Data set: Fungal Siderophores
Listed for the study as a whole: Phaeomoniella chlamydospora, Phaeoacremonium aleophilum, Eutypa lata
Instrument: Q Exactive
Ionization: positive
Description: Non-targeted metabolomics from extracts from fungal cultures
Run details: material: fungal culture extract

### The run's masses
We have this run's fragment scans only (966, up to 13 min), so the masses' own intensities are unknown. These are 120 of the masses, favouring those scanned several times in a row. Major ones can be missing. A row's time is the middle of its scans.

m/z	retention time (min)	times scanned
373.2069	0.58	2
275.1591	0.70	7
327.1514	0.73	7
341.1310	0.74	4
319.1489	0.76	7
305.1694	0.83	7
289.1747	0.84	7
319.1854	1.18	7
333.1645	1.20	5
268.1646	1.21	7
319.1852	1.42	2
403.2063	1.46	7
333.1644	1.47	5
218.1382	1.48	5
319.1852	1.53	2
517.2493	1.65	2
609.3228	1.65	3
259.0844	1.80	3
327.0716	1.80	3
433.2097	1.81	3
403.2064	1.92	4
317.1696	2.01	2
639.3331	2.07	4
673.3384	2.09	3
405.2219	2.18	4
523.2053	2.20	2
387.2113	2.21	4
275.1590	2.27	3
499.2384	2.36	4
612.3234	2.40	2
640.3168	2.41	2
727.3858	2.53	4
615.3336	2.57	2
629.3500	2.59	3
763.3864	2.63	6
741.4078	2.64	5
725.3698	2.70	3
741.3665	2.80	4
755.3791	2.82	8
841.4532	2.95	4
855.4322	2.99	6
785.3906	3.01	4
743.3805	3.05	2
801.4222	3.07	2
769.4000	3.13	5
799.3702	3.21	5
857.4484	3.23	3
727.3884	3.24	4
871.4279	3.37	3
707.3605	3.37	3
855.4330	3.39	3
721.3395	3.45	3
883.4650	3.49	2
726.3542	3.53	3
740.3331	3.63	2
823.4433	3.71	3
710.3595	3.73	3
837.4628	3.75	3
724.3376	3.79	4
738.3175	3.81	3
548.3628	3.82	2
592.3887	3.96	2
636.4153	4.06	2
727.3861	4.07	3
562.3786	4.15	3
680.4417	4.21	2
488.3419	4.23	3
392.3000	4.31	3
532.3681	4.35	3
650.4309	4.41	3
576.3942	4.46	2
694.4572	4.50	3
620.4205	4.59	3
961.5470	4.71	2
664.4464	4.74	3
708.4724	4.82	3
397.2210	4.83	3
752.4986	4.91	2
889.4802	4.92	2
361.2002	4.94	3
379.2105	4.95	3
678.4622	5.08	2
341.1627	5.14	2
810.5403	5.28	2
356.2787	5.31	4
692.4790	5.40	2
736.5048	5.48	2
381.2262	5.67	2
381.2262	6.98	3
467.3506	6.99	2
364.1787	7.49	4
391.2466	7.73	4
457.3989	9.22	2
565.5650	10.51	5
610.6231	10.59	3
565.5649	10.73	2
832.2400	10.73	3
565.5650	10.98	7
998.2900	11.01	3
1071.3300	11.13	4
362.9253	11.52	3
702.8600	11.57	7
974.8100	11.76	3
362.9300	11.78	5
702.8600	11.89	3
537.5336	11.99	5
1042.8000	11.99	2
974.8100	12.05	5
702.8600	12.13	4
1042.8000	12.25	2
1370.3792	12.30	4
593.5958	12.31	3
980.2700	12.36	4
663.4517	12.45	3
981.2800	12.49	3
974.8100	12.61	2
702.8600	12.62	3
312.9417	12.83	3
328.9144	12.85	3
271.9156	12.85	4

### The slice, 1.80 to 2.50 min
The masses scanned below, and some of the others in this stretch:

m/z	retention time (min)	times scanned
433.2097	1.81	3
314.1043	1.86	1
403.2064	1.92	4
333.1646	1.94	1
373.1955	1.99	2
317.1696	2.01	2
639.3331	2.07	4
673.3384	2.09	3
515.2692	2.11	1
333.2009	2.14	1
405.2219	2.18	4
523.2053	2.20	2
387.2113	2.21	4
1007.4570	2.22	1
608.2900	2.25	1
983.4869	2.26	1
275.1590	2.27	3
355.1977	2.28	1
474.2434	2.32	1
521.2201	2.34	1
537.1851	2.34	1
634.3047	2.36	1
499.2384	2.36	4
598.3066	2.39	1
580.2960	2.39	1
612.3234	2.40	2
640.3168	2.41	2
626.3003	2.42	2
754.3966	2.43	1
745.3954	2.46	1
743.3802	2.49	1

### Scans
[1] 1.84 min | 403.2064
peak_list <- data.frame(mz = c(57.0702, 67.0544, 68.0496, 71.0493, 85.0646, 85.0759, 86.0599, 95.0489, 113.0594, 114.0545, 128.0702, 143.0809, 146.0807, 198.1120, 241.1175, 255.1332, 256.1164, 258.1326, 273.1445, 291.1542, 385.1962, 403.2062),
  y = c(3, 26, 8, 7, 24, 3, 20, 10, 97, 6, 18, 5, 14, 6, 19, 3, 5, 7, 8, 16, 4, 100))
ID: Tentative composition C18H31N2O8+.
Peak formulas, by exact mass:
67.0544: C5H7+
68.0496: C4H6N+
71.0493: C4H7O+
85.0646: C5H9O+
86.0599: C4H8NO+
95.0489: C6H7O+
113.0594: C6H9O2+
114.0545: C5H8NO2+
128.0702: C6H10NO2+
143.0809: C6H11N2O2+
146.0807: C6H12NO3+
198.1120: C10H16NO3+
241.1175: C11H17N2O4+ (loss of C7H14O4)
256.1164: C12H18NO5+ (loss of C6H13NO3)
258.1326: C12H20NO5+ (loss of C6H11NO3)
273.1445: C12H21N2O5+ (loss of C6H10O3)
291.1542: C12H23N2O6+ (loss of C6H8O2)
385.1962: C18H29N2O7+ (loss of H2O)
403.2062: precursor

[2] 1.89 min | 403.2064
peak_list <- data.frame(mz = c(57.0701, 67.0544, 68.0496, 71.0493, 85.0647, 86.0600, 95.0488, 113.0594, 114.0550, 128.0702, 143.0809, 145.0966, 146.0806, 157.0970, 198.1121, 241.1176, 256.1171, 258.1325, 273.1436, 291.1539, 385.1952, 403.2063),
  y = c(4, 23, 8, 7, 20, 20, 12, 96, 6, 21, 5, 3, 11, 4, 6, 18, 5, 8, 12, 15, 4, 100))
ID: Tentative composition C18H31N2O8+.
Peak formulas, by exact mass:
67.0544: C5H7+
68.0496: C4H6N+
71.0493: C4H7O+
85.0647: C5H9O+
86.0600: C4H8NO+
95.0488: C6H7O+
113.0594: C6H9O2+
114.0550: C5H8NO2+
128.0702: C6H10NO2+
143.0809: C6H11N2O2+
146.0806: C6H12NO3+
157.0970: C7H13N2O2+
198.1121: C10H16NO3+
241.1176: C11H17N2O4+ (loss of C7H14O4)
256.1171: C12H18NO5+ (loss of C6H13NO3)
258.1325: C12H20NO5+ (loss of C6H11NO3)
273.1436: C12H21N2O5+ (loss of C6H10O3)
291.1539: C12H23N2O6+ (loss of C6H8O2)
385.1952: C18H29N2O7+ (loss of H2O)
403.2063: precursor

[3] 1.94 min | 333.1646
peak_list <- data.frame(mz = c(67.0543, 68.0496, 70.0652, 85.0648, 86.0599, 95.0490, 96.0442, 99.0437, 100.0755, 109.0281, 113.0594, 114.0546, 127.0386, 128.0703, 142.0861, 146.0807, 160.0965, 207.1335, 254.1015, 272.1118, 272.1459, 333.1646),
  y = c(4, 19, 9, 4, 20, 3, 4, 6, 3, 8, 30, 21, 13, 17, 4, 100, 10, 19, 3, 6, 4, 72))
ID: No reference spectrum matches. Tentative formulas, best first: C14H25N2O7+ 0.78. The first would be C14H24N2O7 as [M+H]+. Under C14H25N2O7+: assigned ions: 272.1118 C12H18NO6+, 207.1335 C8H19N2O4+, 160.0965 C7H14NO3+, 146.0807 C6H12NO3+, 142.0861 C7H12NO2+, 128.0703 C6H10NO2+, 127.0386 C6H7O3+, 114.0546 C5H8NO2+, 113.0594 C6H9O2+, 109.0281 C6H5O2+, 99.0437 C5H7O2+, 86.0599 C4H8NO+, 70.0652 C4H8N+, 68.0496 C4H6N+, 67.0543 C5H7+.

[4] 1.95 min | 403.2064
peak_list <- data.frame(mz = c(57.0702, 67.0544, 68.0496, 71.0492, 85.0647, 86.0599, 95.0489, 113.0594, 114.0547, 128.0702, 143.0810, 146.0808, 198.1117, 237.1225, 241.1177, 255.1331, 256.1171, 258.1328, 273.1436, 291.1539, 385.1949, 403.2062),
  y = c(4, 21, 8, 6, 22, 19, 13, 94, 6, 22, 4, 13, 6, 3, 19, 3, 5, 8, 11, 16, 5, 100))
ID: Tentative composition C18H31N2O8+.
Peak formulas, by exact mass:
67.0544: C5H7+
68.0496: C4H6N+
71.0492: C4H7O+
85.0647: C5H9O+
86.0599: C4H8NO+
95.0489: C6H7O+
113.0594: C6H9O2+
114.0547: C5H8NO2+
128.0702: C6H10NO2+
143.0810: C6H11N2O2+
146.0808: C6H12NO3+
198.1117: C10H16NO3+
241.1177: C11H17N2O4+ (loss of C7H14O4)
256.1171: C12H18NO5+ (loss of C6H13NO3)
258.1328: C12H20NO5+ (loss of C6H11NO3)
273.1436: C12H21N2O5+ (loss of C6H10O3)
291.1539: C12H23N2O6+ (loss of C6H8O2)
385.1949: C18H29N2O7+ (loss of H2O)
403.2062: precursor

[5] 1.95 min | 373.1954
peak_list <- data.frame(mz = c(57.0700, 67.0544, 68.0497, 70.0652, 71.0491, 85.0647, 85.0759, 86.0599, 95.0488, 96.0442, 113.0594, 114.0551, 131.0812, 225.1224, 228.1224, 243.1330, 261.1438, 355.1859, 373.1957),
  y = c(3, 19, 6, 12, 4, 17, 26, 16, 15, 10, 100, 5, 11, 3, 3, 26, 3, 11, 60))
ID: Likely formula C17H28N2O7 ([M+H]+, ion C17H29N2O7+).
Peak formulas, by exact mass:
67.0544: C5H7+
68.0497: C4H6N+
70.0652: C4H8N+
71.0491: C4H7O+
85.0647: C5H9O+
85.0759: C4H9N2+
86.0599: C4H8NO+
95.0488: C6H7O+
96.0442: C5H6NO+
113.0594: C6H9O2+
114.0551: C5H8NO2+
131.0812: C5H11N2O2+
243.1330: C11H19N2O4+ (loss of C6H10O3)
355.1859: C17H27N2O6+ (loss of H2O)
373.1957: precursor
Candidates for C17H28N2O7 [M+H]+, with the chance of each:
CC(=CC(=O)N(O)CCCC(N)C(=O)OCCC(C)=CC(=O)O)CCO (in silico) (0.21)
not listed (0.79)

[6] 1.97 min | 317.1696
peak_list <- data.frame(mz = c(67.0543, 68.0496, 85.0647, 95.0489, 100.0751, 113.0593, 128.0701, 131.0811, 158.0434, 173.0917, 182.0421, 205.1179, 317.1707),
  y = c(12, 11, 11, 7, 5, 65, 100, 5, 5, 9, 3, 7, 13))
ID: Likely formula C14H24N2O6 ([M+H]+, ion C14H25N2O6+). Likely class: Carboxylic acids and derivatives.
Peak formulas, by exact mass:
67.0543: C5H7+
68.0496: C4H6N+
85.0647: C5H9O+
95.0489: C6H7O+
100.0751: C5H10NO+
113.0593: C6H9O2+
128.0701: C6H10NO2+ (loss of C8H15NO4)
131.0811: C5H11N2O2+ (loss of C9H14O4)
158.0434: C6H8NO4+ (loss of C8H17NO2)
173.0917: C7H13N2O3+ (loss of C7H12O3)
205.1179: C8H17N2O4+ (loss of C6H8O2)
317.1707: precursor
Candidates for C14H24N2O6 [M+H]+, with the chance of each:
COC(=O)C(CCCN(O)C(=O)C=C(C)CCO)NC(C)=O (in silico) (0.17)
CON(CCCC(NC(C)=O)C(=O)O)C(=O)C=C(C)CCO (in silico) (0.03)
not listed (0.80)

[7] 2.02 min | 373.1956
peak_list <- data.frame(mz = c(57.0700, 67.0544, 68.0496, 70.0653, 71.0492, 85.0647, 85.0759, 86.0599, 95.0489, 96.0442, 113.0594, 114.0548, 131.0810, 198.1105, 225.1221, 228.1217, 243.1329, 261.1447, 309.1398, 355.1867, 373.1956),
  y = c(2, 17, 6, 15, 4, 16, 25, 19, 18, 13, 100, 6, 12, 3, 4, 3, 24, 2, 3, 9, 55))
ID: Likely formula C17H28N2O7 ([M+H]+, ion C17H29N2O7+). Likely class: Carboxylic acids and derivatives.
Peak formulas, by exact mass:
67.0544: C5H7+
68.0496: C4H6N+
70.0653: C4H8N+
71.0492: C4H7O+
85.0647: C5H9O+
85.0759: C4H9N2+
86.0599: C4H8NO+
95.0489: C6H7O+
96.0442: C5H6NO+
113.0594: C6H9O2+
114.0548: C5H8NO2+
131.0810: C5H11N2O2+
243.1329: C11H19N2O4+ (loss of C6H10O3)
355.1867: C17H27N2O6+ (loss of H2O)
373.1956: precursor
Candidates for C17H28N2O7 [M+H]+, with the chance of each:
CC(=CC(=O)N(O)CCCC(N)C(=O)OCCC(C)=CC(=O)O)CCO (in silico) (0.21)
not listed (0.79)

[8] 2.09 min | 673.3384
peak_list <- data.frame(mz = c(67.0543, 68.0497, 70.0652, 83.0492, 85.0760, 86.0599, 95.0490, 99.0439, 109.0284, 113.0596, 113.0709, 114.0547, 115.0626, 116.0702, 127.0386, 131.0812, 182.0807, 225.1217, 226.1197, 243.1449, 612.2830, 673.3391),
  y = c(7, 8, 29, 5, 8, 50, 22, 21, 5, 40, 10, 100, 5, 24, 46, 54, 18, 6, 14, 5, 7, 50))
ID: Likely formula C29H48N6O12 ([M+H]+, ion C29H49N6O12+).
Peak formulas, by exact mass:
67.0543: C5H7+
68.0497: C4H6N+
70.0652: C4H8N+
83.0492: C5H7O+
85.0760: C4H9N2+
86.0599: C4H8NO+
95.0490: C6H7O+
99.0439: C5H7O2+
109.0284: C6H5O2+
113.0596: C6H9O2+
113.0709: C5H9N2O+
114.0547: C5H8NO2+
116.0702: C5H10NO2+
127.0386: C6H7O3+
131.0812: C5H11N2O2+
182.0807: C9H12NO3+
243.1449: C10H19N4O3+
673.3391: precursor

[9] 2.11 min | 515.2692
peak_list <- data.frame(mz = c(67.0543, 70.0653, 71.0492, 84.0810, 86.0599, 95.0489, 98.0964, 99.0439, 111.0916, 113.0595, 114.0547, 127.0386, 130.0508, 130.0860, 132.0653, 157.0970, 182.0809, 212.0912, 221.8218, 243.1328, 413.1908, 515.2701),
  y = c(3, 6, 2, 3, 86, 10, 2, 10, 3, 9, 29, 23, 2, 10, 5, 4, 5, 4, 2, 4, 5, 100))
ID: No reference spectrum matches. Tentative formulas, best first: C23H39N4O9+ 0.15. Small ions: 132.0653 C5H10NO3+, 130.0860 C6H12NO2+, 127.0386 C6H7O3+, 114.0547 C5H8NO2+, 113.0595 C6H9O2+, 99.0439 C5H7O2+, 95.0489 C6H7O+, 86.0599 C4H8NO+, 70.0653 C4H8N+.

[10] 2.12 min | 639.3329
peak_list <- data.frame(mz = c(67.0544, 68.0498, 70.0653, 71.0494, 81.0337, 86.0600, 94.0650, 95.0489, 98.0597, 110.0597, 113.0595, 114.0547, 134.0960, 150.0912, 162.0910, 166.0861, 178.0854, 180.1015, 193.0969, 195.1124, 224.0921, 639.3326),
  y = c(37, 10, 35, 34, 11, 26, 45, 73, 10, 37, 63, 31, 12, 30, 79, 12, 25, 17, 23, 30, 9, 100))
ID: Tentative composition C29H47N6O10+.
Peak formulas, by exact mass:
67.0544: C5H7+
68.0498: C4H6N+
70.0653: C4H8N+
71.0494: C4H7O+
81.0337: C5H5O+
86.0600: C4H8NO+
94.0650: C6H8N+
95.0489: C6H7O+
98.0597: C5H8NO+
110.0597: C6H8NO+
113.0595: C6H9O2+
114.0547: C5H8NO2+
134.0960: C9H12N+
150.0912: C9H12NO+
162.0910: C10H12NO+
166.0861: C9H12NO2+
178.0854: C10H12NO2+
180.1015: C10H14NO2+
193.0969: C10H13N2O2+
195.1124: C10H15N2O2+
639.3326: precursor

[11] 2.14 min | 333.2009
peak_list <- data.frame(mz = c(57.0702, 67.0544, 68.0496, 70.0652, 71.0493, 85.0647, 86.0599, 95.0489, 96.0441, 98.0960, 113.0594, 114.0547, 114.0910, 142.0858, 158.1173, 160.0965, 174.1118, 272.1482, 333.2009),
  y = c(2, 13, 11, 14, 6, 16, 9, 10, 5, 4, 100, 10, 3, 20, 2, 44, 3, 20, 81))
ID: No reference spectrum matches. Tentative formulas, best first: C15H29N2O6+ 0.73. The first would be C15H28N2O6 as [M+H]+. Under C15H29N2O6+: fragments: 272.1482 C13H22NO5+, 160.0965 C7H14NO3+, 142.0858 C7H12NO2+, 114.0547 C5H8NO2+, 113.0594 C6H9O2+, 98.0960 C6H12N+, 96.0441 C5H6NO+, 95.0489 C6H7O+, 86.0599 C4H8NO+, 85.0647 C5H9O+, 71.0493 C4H7O+, 70.0652 C4H8N+, 68.0496 C4H6N+, 67.0544 C5H7+.

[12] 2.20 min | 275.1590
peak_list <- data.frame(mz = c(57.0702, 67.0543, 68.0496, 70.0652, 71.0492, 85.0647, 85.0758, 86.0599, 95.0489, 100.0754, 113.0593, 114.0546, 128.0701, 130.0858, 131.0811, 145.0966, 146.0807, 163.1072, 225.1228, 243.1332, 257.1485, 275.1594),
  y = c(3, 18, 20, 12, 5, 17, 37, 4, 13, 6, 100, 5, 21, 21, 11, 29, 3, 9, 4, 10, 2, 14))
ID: Composition C12H23N2O5+; not identified further. Likely class: Carboxylic acids and derivatives.
Peak formulas, by exact mass:
67.0543: C5H7+
68.0496: C4H6N+
70.0652: C4H8N+
71.0492: C4H7O+
85.0647: C5H9O+ (loss of C7H14N2O4)
85.0758: C4H9N2+ (loss of C8H14O5)
86.0599: C4H8NO+ (loss of C8H15NO4)
95.0489: C6H7O+ (loss of C6H16N2O4)
100.0754: C5H10NO+ (loss of C7H13NO4)
113.0593: C6H9O2+ (loss of C6H14N2O3)
114.0546: C5H8NO2+ (loss of C7H15NO3)
128.0701: C6H10NO2+ (loss of C6H13NO3)
130.0858: C6H12NO2+ (loss of C6H11NO3)
131.0811: C5H11N2O2+ (loss of C7H12O3)
145.0966: C6H13N2O2+ (loss of C6H10O3)
163.1072: C6H15N2O3+ (loss of C6H8O2)
243.1332: C11H19N2O4+ (loss of CH4O)
275.1594: precursor

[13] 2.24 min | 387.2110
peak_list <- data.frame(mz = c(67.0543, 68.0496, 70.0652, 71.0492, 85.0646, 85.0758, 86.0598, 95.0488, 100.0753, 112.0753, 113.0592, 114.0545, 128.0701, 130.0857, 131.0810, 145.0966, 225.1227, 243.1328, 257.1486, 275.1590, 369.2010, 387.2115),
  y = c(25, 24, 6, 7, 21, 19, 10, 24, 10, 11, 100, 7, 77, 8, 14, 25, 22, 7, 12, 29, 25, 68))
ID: Tentative composition C18H31N2O7+. Likely class: Carboxylic acids and derivatives.
Peak formulas, by exact mass:
67.0543: C5H7+
68.0496: C4H6N+
70.0652: C4H8N+
71.0492: C4H7O+
85.0646: C5H9O+
85.0758: C4H9N2+
86.0598: C4H8NO+
95.0488: C6H7O+
100.0753: C5H10NO+
112.0753: C6H10NO+
113.0592: C6H9O2+
114.0545: C5H8NO2+
128.0701: C6H10NO2+
130.0857: C6H12NO2+
131.0810: C5H11N2O2+
145.0966: C6H13N2O2+
225.1227: C11H17N2O3+ (loss of C7H14O4)
243.1328: C11H19N2O4+ (loss of C7H12O3)
257.1486: C12H21N2O4+ (loss of C6H10O3)
275.1590: C12H23N2O5+ (loss of C6H8O2)
369.2010: C18H29N2O6+ (loss of H2O)
387.2115: precursor

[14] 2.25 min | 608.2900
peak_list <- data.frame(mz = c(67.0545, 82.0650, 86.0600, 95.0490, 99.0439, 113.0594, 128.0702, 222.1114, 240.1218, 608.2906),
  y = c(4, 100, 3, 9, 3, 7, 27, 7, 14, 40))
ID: Formula only (level 4): ion C27H46NO14+; adduct uncertain.
Peak formulas, by exact mass:
95.0490: C6H7O+
113.0594: C6H9O2+
222.1114: C12H16NO3+
240.1218: C12H18NO4+
608.2906: precursor

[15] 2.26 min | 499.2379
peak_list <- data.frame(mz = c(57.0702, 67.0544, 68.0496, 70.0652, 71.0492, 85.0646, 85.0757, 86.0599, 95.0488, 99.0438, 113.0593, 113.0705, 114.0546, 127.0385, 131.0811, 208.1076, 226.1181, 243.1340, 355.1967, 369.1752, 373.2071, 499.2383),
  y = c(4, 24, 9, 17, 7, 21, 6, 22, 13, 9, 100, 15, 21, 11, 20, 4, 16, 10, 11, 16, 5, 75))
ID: Likely formula C22H34N4O9 ([M+H]+, ion C22H35N4O9+).
Peak formulas, by exact mass:
67.0544: C5H7+
68.0496: C4H6N+
70.0652: C4H8N+
71.0492: C4H7O+
85.0646: C5H9O+
85.0757: C4H9N2+
86.0599: C4H8NO+
95.0488: C6H7O+
99.0438: C5H7O2+
113.0593: C6H9O2+
113.0705: C5H9N2O+
114.0546: C5H8NO2+
127.0385: C6H7O3+
131.0811: C5H11N2O2+
208.1076: C10H14N3O2+
226.1181: C10H16N3O3+
243.1340: C11H19N2O4+
369.1752: C16H25N4O6+ (loss of C6H10O3)
373.2071: C16H29N4O6+ (loss of C6H6O3)
499.2383: precursor

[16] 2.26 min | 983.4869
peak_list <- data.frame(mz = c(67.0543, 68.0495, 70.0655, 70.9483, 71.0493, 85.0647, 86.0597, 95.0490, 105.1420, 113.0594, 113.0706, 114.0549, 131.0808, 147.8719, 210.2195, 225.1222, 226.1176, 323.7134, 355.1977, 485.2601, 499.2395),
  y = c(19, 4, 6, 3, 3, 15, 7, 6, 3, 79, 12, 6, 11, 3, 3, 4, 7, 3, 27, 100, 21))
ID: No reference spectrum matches. No formula scored well. Small ions: 131.0808 C5H11N2O2+, 114.0549 C5H8NO2+, 113.0706 C5H9N2O+, 113.0594 C6H9O2+, 95.0490 C6H7O+, 86.0597 C4H8NO+, 85.0647 C5H9O+, 70.0655 C4H8N+, 67.0543 C5H7+.

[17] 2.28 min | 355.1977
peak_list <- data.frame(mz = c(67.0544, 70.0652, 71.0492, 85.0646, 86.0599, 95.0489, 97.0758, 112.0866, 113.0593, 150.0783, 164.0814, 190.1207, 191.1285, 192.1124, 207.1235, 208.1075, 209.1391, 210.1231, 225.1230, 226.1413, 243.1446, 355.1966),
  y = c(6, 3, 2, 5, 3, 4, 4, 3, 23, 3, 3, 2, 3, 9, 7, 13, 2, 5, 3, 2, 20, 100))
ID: Tentative composition C16H27N4O5+.
Peak formulas, by exact mass:
67.0544: C5H7+
70.0652: C4H8N+
71.0492: C4H7O+
85.0646: C5H9O+
86.0599: C4H8NO+
95.0489: C6H7O+
97.0758: C5H9N2+
112.0866: C5H10N3+
113.0593: C6H9O2+
150.0783: C8H10N2O+•
164.0814: C8H10N3O+ (loss of C8H17NO4)
191.1285: C10H15N4+ (loss of C6H12O5)
192.1124: C10H14N3O+ (loss of C6H13NO4)
207.1235: C10H15N4O+ (loss of C6H12O4)
208.1075: C10H14N3O2+ (loss of C6H13NO3)
209.1391: C10H17N4O+ (loss of C6H10O4)
210.1231: C10H16N3O2+ (loss of C6H11NO3)
225.1230: C11H17N2O3+ (loss of C5H10N2O2)
243.1446: C10H19N4O3+ (loss of C6H8O2)
355.1966: precursor
Candidates for C16H26N4O5 [M+H]+, with the chance of each:
COCc1cn(CC2CC(NC(=O)C3CCOCC3)C(O)C2O)nn1 (0.16)
not listed (0.84)

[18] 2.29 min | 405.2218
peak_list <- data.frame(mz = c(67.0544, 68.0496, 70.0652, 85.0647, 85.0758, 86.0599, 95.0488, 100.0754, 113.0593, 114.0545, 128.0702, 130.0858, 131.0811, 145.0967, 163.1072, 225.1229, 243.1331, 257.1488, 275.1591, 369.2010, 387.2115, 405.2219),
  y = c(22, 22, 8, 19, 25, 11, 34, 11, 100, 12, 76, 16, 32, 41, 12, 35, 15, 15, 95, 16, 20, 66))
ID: Likely formula C18H32N2O8 ([M+H]+, ion C18H33N2O8+).
Peak formulas, by exact mass:
67.0544: C5H7+
68.0496: C4H6N+
70.0652: C4H8N+
85.0647: C5H9O+
85.0758: C4H9N2+
86.0599: C4H8NO+
95.0488: C6H7O+
100.0754: C5H10NO+
113.0593: C6H9O2+
114.0545: C5H8NO2+
128.0702: C6H10NO2+
130.0858: C6H12NO2+
131.0811: C5H11N2O2+
145.0967: C6H13N2O2+
163.1072: C6H15N2O3+
225.1229: C11H17N2O3+ (loss of C7H16O5)
243.1331: C11H19N2O4+ (loss of C7H14O4)
257.1488: C12H21N2O4+ (loss of C6H12O4)
275.1591: C12H23N2O5+ (loss of C6H10O3)
369.2010: C18H29N2O6+ (loss of 2 H2O)
387.2115: C18H31N2O7+ (loss of H2O)
405.2219: precursor
Candidates for C18H32N2O8 [M+H]+, with the chance of each:
COC(=O)C(CCCN(O)C(=O)C=C(C)CCO)NC(=O)CC(C)(O)CCO (in silico) (0.14)
not listed (0.86)

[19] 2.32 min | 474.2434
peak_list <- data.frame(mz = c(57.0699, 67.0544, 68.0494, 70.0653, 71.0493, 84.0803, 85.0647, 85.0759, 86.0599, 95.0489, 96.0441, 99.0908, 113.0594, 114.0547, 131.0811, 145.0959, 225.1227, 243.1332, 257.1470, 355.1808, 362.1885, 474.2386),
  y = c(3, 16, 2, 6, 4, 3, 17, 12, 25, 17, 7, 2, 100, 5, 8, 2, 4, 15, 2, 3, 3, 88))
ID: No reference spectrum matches. Tentative formulas, best first: C21H36N3O9+ 0.55. The first would be C21H35N3O9 as [M+H]+. Under C21H36N3O9+: assigned ions: 243.1332 C11H19N2O4+, 131.0811 C5H11N2O2+, 114.0547 C5H8NO2+, 113.0594 C6H9O2+, 96.0441 C5H6NO+, 95.0489 C6H7O+, 86.0599 C4H8NO+, 85.0759 C4H9N2+, 85.0647 C5H9O+, 71.0493 C4H7O+, 70.0653 C4H8N+, 67.0544 C5H7+.

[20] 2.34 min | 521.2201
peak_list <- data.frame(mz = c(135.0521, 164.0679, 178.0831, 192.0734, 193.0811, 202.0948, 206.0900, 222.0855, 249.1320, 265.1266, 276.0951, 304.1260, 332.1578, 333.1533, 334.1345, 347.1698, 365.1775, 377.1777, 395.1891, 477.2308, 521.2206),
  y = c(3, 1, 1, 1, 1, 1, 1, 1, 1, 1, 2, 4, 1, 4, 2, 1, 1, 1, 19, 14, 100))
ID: Comes out with scan 15, and together they fit one molecule, C22H34N4O9, as [M+H]+ there and [M+Na]+ here. The ion is then C22H34N4NaO9+.
Peak formulas, by exact mass:
135.0521: C5H8N2NaO+
192.0734: C7H11N3NaO2+
202.0948: C9H13N3NaO+
206.0900: C8H13N3NaO2+
276.0951: C11H15N3NaO4+
304.1260: C13H19N3NaO4+
395.1891: C16H28N4NaO6+ (loss of C6H6O3)
477.2308: C21H34N4NaO7+ (loss of CO2)
521.2206: precursor

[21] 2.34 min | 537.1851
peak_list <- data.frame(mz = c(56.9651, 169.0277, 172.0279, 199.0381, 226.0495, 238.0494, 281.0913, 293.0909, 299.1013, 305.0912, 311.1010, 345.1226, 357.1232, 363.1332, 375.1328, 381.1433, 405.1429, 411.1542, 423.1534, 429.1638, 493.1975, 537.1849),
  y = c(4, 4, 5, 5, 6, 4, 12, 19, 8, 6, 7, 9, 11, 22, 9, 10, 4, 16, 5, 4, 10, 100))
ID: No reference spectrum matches. Tentative formulas, best first: C28H29N2O9+ 0.23. Mass differences fit C5H8O4 to 405.1429, C6H10O5 to 375.1328, C6H12O6 to 357.1232.

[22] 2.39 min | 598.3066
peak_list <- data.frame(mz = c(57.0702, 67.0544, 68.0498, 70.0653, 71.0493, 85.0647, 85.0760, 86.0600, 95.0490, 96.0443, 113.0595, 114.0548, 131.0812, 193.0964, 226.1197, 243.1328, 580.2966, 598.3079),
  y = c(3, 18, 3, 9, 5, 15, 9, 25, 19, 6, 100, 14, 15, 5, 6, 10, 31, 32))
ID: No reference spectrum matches. Tentative formulas, best first: C27H44N5O10+ 0.21. Mass differences fit H2O to 580.2966. Small ions: 131.0812 C5H11N2O2+, 114.0548 C5H8NO2+, 113.0595 C6H9O2+, 96.0443 C5H6NO+, 95.0490 C6H7O+, 86.0600 C4H8NO+, 85.0760 C4H9N2+, 85.0647 C5H9O+, 71.0493 C4H7O+, 70.0653 C4H8N+, 67.0544 C5H7+.

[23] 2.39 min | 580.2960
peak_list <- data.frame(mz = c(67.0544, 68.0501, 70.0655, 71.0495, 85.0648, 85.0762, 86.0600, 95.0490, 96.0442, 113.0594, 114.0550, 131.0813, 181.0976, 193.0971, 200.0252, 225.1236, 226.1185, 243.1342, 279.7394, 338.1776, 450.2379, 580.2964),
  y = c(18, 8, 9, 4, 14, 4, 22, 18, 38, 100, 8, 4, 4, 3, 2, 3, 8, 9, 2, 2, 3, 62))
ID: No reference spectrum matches. No formula scored well. Small ions: 114.0550 C5H8NO2+, 113.0594 C6H9O2+, 96.0442 C5H6NO+, 95.0490 C6H7O+, 86.0600 C4H8NO+, 85.0648 C5H9O+, 70.0655 C4H8N+, 67.0544 C5H7+.

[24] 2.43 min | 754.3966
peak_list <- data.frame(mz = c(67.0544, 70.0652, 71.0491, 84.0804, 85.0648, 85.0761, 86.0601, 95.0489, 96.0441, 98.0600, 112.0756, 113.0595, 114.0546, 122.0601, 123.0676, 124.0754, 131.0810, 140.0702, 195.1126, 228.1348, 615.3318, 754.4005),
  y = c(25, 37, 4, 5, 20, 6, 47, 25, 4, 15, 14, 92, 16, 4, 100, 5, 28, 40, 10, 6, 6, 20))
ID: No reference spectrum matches. No formula scored well. Small ions: 140.0702 C7H10NO2+, 131.0810 C5H11N2O2+, 124.0754 C7H10NO+, 114.0546 C5H8NO2+, 113.0595 C6H9O2+, 112.0756 C6H10NO+, 98.0600 C5H8NO+, 95.0489 C6H7O+, 86.0601 C4H8NO+, 85.0761 C4H9N2+, 85.0648 C5H9O+, 70.0652 C4H8N+, 67.0544 C5H7+. Often a marker: 70.0652 (proline immonium); isomers are possible.

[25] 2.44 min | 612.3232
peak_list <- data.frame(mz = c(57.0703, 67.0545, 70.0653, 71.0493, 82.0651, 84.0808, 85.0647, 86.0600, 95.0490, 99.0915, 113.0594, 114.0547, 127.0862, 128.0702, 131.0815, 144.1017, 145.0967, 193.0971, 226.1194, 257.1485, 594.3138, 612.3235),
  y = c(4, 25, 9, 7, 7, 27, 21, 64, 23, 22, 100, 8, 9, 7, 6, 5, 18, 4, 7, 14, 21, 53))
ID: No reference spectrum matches. Tentative formulas, best first: C28H46N5O10+ 0.28. Mass differences fit H2O to 594.3138. Small ions: 145.0967 C6H13N2O2+, 131.0815 C5H11N2O2+, 128.0702 C6H10NO2+, 127.0862 C6H11N2O+, 114.0547 C5H8NO2+, 113.0594 C6H9O2+, 99.0915 C5H11N2+, 95.0490 C6H7O+, 86.0600 C4H8NO+, 85.0647 C5H9O+, 84.0808 C5H10N+, 82.0651 C5H8N+, 71.0493 C4H7O+, 70.0653 C4H8N+, 67.0545 C5H7+. Often a marker: 84.0808 (lysine or pipecolate immonium); isomers are possible.

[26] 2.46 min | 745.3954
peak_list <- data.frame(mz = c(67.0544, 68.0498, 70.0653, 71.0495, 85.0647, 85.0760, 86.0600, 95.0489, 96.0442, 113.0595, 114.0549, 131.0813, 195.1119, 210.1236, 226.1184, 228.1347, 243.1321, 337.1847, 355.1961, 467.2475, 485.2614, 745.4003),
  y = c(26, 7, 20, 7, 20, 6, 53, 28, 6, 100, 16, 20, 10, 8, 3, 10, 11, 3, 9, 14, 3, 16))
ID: [M+H]+ of C33H56N6O13; a weak lead is CC(=CC(=O)N(O)CCCC(N)C(=O)OCCC(C)=CC(=O)N(O)CCCC(N)C(=O)OCCC(C)=CC(=O)N(O)CCCC(N)C(=O)O)CCO or something close to it.
Peak formulas, by exact mass:
67.0544: C5H7+
68.0498: C4H6N+
70.0653: C4H8N+
71.0495: C4H7O+
85.0647: C5H9O+
85.0760: C4H9N2+
86.0600: C4H8NO+
95.0489: C6H7O+
96.0442: C5H6NO+
113.0595: C6H9O2+
114.0549: C5H8NO2+
131.0813: C5H11N2O2+
195.1119: C10H15N2O2+
210.1236: C10H16N3O2+
243.1321: C9H17N5O3+•
745.4003: precursor
Candidates for C33H56N6O13 [M+H]+, with the chance of each:
CC(=CC(=O)N(O)CCCC(N)C(=O)OCCC(C)=CC(=O)N(O)CCCC(N)C(=O)OCCC(C)=CC(=O)N(O)CCCC(N)C(=O)O)CCO (0.23)
Des(diserylglycyl)ferrirhodin, CC(=CC(=O)N(O)CCCC(N)C(O)=NC(CCCN(O)C(=O)C=C(C)CCO)C(O)=NC(CCCN(O)C(=O)C=C(C)CCO)C(=O)O)CCO (0.07)
not listed (0.70)

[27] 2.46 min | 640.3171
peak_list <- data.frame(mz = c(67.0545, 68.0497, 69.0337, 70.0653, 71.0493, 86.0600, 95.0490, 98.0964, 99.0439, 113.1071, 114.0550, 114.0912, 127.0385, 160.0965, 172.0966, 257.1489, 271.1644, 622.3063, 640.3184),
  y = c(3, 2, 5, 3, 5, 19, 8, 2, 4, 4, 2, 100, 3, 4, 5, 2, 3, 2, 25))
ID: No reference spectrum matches. No formula scored well. Small ions: 114.0912 C6H12NO+, 95.0490 C6H7O+, 86.0600 C4H8NO+.

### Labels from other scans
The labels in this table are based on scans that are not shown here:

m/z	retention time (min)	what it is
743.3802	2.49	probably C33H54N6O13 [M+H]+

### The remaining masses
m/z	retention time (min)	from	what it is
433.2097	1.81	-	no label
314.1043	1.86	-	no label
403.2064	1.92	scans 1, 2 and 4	tentatively C18H31N2O8+
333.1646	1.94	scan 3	no label
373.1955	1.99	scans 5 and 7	probably C17H28N2O7 [M+H]+
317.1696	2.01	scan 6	probably C14H24N2O6 [M+H]+
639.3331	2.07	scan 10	tentatively C29H47N6O10+
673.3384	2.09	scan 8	probably C29H48N6O12 [M+H]+
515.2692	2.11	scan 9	no label
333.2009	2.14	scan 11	no label
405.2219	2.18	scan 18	probably C18H32N2O8 [M+H]+
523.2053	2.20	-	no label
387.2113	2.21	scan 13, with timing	probably [M+H-H2O]+ of the molecule that gives 405.2219 (C18H32N2O8)
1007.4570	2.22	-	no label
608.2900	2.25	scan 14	C27H46NO14+
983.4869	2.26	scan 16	no label
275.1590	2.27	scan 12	C12H23N2O5+
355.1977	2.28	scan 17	tentatively C16H27N4O5+
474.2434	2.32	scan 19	no label
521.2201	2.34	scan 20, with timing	probably [M+Na]+ of the molecule that gives 499.2384 (C22H34N4O9)
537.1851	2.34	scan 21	no label
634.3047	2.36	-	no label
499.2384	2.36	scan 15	probably C22H34N4O9 [M+H]+
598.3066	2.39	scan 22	no label
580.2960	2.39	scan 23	no label
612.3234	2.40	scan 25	no label
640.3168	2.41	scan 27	no label
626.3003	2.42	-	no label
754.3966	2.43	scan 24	no label
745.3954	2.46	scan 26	tentatively CC(=CC(=O)N(O)CCCC(N)C(=O)OCCC(C)=CC(=O)N(O)CCCC(N)C(=O)OCCC(C)=CC(=O)N(O)CCCC(N)C(=O)O)CCO or an isomer, C33H56N6O13 [M+H]+

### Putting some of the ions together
- At 2.18 min, 2 masses probably come from one molecule, C18H32N2O8: 405.2219 [M+H]+ and 387.2113 [M+H-H2O]+.
- At 2.36 min, 2 masses probably come from one molecule, C22H34N4O9: 499.2384 [M+H]+ and 521.2201 [M+Na]+.